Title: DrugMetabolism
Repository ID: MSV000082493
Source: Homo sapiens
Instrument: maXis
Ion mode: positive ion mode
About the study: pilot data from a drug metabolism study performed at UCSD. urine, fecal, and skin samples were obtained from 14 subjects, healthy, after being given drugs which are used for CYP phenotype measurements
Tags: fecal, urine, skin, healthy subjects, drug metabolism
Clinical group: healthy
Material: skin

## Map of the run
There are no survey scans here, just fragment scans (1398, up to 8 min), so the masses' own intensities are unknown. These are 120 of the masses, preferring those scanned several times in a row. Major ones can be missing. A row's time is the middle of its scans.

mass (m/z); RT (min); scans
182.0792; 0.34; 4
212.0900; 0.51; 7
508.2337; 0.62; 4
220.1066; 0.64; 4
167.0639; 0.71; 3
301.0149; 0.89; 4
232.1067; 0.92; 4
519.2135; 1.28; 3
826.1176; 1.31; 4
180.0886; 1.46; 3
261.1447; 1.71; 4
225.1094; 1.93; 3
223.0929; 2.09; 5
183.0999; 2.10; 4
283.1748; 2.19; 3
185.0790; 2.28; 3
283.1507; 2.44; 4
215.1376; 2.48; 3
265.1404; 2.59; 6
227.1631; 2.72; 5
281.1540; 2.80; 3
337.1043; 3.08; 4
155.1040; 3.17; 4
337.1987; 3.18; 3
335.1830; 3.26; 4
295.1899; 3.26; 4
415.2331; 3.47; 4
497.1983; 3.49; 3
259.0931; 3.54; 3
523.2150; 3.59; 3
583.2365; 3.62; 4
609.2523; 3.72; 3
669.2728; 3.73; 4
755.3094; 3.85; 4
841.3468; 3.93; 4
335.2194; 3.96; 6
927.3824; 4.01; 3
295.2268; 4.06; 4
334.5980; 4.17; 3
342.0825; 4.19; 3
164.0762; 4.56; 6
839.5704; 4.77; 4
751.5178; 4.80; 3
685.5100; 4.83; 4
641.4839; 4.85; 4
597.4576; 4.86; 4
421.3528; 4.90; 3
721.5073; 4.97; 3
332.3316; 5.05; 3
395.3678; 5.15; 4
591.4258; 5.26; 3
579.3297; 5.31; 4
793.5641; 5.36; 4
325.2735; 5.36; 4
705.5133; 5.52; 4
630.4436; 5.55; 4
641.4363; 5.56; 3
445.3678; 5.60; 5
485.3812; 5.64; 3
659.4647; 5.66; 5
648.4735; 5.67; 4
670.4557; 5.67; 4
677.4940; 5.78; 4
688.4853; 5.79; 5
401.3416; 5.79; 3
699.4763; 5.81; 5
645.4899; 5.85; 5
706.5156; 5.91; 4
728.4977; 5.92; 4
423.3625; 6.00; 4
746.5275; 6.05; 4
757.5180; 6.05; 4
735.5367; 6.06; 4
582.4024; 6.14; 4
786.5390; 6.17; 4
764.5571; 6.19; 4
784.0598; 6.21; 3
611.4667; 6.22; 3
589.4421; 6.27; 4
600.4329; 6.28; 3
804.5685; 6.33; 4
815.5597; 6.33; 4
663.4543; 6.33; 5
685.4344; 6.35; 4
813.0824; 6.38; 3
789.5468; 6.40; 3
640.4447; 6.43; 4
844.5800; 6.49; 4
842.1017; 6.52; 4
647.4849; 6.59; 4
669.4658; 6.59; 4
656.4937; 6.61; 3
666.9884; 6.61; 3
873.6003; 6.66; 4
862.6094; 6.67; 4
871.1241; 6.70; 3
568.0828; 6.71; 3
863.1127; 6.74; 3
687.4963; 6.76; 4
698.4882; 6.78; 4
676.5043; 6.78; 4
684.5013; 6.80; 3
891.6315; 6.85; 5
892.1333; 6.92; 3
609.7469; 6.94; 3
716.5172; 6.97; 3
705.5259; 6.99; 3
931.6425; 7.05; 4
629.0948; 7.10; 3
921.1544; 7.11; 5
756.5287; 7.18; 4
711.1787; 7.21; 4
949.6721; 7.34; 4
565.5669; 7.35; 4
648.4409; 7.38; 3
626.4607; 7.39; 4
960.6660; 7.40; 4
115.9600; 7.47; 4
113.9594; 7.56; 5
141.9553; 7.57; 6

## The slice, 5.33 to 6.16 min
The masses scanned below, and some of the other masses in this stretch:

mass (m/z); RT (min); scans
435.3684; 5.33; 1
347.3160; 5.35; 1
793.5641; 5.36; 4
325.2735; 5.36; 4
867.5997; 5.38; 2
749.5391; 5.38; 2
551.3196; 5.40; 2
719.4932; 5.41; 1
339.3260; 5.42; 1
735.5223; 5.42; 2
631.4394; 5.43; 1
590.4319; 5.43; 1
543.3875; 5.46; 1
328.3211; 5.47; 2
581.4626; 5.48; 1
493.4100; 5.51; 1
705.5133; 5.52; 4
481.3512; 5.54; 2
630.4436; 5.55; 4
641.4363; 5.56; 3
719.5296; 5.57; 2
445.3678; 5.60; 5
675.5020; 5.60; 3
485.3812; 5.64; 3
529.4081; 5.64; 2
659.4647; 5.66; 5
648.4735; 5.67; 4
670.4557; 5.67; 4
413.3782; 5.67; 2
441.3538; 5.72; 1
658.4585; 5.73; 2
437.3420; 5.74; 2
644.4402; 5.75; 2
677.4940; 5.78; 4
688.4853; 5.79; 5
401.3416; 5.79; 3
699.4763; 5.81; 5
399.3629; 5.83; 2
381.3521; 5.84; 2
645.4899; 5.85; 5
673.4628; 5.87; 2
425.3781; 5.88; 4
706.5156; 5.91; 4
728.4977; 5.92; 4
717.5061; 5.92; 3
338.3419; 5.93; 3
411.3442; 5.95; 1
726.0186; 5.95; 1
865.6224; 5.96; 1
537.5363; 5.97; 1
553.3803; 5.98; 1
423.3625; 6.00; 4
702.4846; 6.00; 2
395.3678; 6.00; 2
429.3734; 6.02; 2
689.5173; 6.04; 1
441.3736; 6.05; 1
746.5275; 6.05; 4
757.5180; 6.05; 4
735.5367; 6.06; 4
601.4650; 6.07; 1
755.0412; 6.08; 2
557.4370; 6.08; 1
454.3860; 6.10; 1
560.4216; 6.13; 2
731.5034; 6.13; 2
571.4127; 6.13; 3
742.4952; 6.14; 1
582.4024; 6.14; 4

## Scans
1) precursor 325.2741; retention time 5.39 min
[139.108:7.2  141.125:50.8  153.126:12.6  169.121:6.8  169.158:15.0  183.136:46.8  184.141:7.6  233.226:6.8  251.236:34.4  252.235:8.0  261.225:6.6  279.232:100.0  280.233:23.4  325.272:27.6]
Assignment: Tentatively the lipid FA 18:2;O ethyl ester (C20H36O3, [M+H]+). (p = 0.51).
Fragment ions: 153.126 = C10H17O+; 169.121 = C10H17O2+; 169.158 = C11H21O+; 183.136 = C11H19O2+; 233.226 = C17H29+; 251.236 = C17H31O+; 279.232 = C18H31O2+; 325.272 = C20H37O3+ precursor

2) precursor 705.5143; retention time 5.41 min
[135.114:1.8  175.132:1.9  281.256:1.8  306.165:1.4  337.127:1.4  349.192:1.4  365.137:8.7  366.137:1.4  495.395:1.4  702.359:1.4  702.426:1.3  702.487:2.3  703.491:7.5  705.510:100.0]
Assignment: Tentative composition C36H74NaO11+. Another ion of the same compound would help confirm this.

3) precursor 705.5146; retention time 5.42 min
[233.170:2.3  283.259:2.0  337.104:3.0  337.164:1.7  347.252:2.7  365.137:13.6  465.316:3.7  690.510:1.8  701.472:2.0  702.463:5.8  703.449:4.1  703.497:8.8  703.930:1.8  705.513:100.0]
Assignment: Tentative composition C36H74NaO11+. Another ion of the same compound would help confirm this.

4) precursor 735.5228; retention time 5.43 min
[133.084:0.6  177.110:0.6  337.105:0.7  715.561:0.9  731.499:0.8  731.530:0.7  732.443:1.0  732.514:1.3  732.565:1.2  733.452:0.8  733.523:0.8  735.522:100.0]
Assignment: Tentative composition C37H76NaO12+. Another ion of the same compound would help confirm this.

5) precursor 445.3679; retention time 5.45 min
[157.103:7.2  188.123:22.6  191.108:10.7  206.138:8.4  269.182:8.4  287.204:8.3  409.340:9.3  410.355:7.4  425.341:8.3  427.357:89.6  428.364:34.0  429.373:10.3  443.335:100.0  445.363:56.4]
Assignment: Tentative composition C29H49O3+.

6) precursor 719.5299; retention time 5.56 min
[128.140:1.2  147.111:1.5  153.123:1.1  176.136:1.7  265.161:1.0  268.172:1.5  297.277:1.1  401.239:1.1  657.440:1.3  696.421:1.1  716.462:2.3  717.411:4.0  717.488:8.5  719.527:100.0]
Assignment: Fragments with one fitting formula: 147.111 C6H15N2O2+. No confident formula. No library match.

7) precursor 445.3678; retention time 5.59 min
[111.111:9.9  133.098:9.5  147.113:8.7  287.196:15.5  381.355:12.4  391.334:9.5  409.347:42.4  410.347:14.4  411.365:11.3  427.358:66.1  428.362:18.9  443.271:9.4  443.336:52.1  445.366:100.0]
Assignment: Tentative composition C29H49O3+.

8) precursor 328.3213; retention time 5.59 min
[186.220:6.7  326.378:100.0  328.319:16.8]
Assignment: Tentative composition C20H42NO2+. Much of the strong signal is not assigned to this ion.

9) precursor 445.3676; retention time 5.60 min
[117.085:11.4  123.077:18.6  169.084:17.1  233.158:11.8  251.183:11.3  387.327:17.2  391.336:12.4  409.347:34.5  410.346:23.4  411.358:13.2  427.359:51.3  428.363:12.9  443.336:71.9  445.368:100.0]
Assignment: Tentative composition C29H49O3+.

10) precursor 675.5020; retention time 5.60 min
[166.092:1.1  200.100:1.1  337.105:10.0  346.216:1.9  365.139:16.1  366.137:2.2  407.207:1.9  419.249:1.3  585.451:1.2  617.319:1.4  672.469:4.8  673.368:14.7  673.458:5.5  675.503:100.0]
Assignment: Tentative composition C35H72NaO10+. Another ion of the same compound would help confirm this.

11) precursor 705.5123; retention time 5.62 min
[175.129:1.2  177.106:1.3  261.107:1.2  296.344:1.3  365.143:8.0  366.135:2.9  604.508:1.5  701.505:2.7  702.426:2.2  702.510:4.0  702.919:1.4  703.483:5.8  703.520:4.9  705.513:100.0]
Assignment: Tentative composition C36H74NaO11+. Another ion of the same compound would help confirm this.

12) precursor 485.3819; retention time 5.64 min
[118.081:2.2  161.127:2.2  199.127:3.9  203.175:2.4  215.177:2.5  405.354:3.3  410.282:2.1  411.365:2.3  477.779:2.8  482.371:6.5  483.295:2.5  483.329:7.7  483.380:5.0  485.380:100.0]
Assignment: Tentative composition C26H54NaO6+. Another ion of the same compound would help confirm this.

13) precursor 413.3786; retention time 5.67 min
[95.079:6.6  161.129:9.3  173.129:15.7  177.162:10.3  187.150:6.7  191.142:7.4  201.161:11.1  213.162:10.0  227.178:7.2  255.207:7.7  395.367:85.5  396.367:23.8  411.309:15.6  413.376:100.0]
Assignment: Tentative composition C29H49O+. (p = 0.83).
Fragment ions: 177.162 = C13H21+; 191.142 = C13H19O+; 213.162 = C16H21+; 227.178 = C17H23+; 255.207 = C19H27+; 395.367 = C29H47+; 413.376 = C29H49O+ precursor

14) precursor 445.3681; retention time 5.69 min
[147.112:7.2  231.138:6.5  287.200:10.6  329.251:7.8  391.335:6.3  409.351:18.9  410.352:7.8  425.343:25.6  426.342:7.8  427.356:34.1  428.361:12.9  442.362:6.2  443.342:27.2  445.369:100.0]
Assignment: Tentative composition C29H49O3+.

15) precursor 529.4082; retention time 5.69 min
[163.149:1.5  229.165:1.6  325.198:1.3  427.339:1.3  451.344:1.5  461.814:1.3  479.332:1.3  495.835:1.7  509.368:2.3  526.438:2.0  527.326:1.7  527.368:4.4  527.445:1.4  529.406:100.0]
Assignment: Composition C28H58NaO7+; not identified further. Another ion of the same compound would help confirm this.

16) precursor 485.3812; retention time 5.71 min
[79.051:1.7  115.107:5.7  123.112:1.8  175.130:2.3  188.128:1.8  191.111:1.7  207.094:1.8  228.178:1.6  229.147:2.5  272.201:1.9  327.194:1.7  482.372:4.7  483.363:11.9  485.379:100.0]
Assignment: Composition C26H54NaO6+; not identified further. Another ion of the same compound would help confirm this.

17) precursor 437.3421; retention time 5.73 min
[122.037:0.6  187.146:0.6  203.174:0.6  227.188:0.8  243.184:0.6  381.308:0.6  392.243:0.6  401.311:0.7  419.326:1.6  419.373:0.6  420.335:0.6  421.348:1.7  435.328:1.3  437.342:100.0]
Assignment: Tentative composition C30H45O2+. A better scan would help confirm this.

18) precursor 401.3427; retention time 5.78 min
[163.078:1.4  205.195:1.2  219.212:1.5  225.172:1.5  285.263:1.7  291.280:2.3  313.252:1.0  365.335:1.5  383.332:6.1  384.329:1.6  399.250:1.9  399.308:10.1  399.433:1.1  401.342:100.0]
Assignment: Composition C27H45O2+; not identified further. A better scan would help confirm this.

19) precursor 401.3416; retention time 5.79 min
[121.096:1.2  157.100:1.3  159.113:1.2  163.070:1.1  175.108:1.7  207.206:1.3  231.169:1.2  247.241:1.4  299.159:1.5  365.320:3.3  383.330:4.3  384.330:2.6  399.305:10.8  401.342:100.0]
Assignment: Tentative composition C27H45O2+.

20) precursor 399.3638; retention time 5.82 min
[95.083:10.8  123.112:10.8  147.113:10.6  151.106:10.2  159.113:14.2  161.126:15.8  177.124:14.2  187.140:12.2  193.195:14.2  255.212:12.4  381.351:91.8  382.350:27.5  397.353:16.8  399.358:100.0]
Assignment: Tentative composition C28H47O+.

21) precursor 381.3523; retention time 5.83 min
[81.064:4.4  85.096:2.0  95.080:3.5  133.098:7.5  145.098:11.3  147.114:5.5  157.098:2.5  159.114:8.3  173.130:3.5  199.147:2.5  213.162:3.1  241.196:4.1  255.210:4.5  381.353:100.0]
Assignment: Tentative composition C28H45+. A better scan would help confirm this.

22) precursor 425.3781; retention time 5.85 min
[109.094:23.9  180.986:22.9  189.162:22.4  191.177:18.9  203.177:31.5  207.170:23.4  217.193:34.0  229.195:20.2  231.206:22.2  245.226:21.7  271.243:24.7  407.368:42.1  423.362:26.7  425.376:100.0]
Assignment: Composition C30H49O+; not identified further.

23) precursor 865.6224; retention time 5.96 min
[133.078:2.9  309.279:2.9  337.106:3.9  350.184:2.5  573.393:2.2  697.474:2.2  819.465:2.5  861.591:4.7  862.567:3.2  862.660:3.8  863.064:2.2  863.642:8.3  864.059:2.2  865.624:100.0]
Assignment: Tentative composition C44H90NaO14+. Another ion of the same compound would help confirm this.

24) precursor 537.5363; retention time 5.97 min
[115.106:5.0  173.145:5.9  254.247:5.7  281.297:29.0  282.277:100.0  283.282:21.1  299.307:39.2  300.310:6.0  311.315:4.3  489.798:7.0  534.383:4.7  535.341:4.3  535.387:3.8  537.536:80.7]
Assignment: Tentatively N-[2-(hexadecanoylamino)ethyl]hexadecanamide, CCCCCCCCCCCCCCCC(=O)NCCNC(=O)CCCCCCCCCCCCCCC or a related isomer (C34H68N2O2, [M+H]+). (p = 0.64). Class: Fatty Acyls.
Fragment ions: 254.247 = C16H32NO+; 281.297 = C18H37N2+; 282.277 = C18H36NO+; 299.307 = C18H39N2O+; 537.536 = C34H69N2O2+ precursor

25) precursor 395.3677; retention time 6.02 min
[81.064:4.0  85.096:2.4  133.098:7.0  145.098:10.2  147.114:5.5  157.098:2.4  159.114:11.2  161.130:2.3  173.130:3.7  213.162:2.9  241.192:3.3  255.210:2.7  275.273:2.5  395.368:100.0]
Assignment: Tentative composition C29H47+. A better scan would help confirm this.

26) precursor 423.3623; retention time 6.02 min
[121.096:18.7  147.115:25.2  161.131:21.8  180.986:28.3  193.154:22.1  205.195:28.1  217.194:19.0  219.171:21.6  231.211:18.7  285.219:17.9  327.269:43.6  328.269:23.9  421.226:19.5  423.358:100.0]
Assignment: Tentative composition C30H47O+. A better scan would help confirm this.

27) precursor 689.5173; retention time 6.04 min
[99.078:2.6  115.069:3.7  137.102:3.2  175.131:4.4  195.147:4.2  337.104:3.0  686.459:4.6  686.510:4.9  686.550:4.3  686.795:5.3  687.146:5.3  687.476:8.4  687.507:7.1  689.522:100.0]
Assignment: Tentative composition C36H74NaO10+. Another ion of the same compound would help confirm this.

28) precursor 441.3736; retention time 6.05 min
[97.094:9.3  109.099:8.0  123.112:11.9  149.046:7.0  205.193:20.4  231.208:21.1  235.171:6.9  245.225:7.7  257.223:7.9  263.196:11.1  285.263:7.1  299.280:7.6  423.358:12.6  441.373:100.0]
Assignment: Tentative composition C30H49O2+.

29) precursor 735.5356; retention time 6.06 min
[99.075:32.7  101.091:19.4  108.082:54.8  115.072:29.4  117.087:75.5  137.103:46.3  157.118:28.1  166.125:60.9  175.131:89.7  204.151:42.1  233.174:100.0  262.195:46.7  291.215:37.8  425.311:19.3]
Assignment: Fragments with one fitting formula: 108.082 C7H10N+. No confident formula. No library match.

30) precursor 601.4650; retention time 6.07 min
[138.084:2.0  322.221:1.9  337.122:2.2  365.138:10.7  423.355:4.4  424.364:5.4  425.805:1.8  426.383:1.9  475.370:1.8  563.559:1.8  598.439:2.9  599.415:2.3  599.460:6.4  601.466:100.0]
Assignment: Tentative composition C32H66NaO8+. Another ion of the same compound would help confirm this.

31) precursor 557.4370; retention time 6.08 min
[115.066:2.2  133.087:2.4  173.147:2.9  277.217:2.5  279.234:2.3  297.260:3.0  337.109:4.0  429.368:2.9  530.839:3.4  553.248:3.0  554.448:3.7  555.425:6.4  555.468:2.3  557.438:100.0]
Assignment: Tentative composition C30H62NaO7+. Another ion of the same compound would help confirm this.

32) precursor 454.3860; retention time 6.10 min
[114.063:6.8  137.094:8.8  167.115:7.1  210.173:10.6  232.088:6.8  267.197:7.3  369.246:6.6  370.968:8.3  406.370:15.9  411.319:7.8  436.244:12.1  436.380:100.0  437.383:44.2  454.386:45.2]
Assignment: Tentative composition C27H52NO4+. A better scan would help confirm this. (p = 0.79).
Fragment ions: 267.197 = C16H27O3+; 406.370 = C26H48NO2+; 436.380 = C27H50NO3+; 454.386 = C27H52NO4+ precursor

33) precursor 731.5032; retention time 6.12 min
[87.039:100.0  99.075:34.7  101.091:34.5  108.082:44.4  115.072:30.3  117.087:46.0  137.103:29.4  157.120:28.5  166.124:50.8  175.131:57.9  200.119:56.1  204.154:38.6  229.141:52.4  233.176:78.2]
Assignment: Tentative composition C41H73NaO7P+. Another ion of the same compound would help confirm this. Much of the strong signal is not assigned to this ion.

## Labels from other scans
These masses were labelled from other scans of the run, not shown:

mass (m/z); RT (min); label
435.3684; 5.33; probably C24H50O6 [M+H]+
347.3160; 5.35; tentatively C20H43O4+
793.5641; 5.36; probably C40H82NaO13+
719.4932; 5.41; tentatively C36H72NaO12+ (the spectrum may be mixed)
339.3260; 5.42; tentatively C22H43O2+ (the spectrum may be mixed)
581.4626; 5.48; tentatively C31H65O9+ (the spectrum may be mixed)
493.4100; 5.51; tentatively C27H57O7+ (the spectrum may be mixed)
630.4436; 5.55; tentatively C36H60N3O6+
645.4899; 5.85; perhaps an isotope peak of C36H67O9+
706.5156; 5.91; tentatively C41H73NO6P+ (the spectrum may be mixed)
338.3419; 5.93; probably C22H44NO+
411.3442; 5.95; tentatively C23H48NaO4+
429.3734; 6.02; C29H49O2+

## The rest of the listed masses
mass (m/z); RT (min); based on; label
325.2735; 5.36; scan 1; tentatively FA 18:2;O ethyl ester, C20H36O3 [M+H]+
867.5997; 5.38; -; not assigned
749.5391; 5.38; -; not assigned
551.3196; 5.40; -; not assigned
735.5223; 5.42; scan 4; tentatively C37H76NaO12+
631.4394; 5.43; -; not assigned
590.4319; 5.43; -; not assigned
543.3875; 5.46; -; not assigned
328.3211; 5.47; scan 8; tentatively C20H42NO2+ (the spectrum may be mixed)
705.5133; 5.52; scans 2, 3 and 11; tentatively C36H74NaO11+
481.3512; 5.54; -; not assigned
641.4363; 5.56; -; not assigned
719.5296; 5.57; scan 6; not assigned
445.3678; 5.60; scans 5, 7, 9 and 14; tentatively C29H49O3+
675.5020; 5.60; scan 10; tentatively C35H72NaO10+
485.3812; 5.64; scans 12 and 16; tentatively C26H54NaO6+
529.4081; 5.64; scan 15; probably C28H58NaO7+
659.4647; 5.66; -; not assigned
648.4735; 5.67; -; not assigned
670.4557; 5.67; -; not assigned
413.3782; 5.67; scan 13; tentatively C29H49O+
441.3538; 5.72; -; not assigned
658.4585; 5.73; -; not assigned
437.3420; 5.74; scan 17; tentatively C30H45O2+
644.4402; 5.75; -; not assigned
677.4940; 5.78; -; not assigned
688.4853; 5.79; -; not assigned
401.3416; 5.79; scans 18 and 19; probably C27H45O2+
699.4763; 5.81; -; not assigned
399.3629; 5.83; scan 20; tentatively C28H47O+
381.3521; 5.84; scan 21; tentatively C28H45+
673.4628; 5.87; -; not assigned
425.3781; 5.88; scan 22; probably C30H49O+
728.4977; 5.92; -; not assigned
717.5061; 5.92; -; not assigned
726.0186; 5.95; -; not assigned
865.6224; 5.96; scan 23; tentatively C44H90NaO14+
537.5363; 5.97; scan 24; tentatively N-[2-(hexadecanoylamino)ethyl]hexadecanamide or an isomer, C34H68N2O2 [M+H]+, usually a lab contaminant
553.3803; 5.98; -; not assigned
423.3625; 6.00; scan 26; tentatively C30H47O+
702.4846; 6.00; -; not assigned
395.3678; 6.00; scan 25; tentatively C29H47+
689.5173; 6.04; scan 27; tentatively C36H74NaO10+
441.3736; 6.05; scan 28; tentatively C30H49O2+
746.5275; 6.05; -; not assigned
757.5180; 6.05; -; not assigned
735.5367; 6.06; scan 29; not assigned
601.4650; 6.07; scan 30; tentatively C32H66NaO8+
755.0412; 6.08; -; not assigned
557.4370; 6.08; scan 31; tentatively C30H62NaO7+
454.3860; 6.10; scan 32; tentatively C27H52NO4+
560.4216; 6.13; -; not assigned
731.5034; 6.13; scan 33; tentatively C41H73NaO7P+ (the spectrum may be mixed)
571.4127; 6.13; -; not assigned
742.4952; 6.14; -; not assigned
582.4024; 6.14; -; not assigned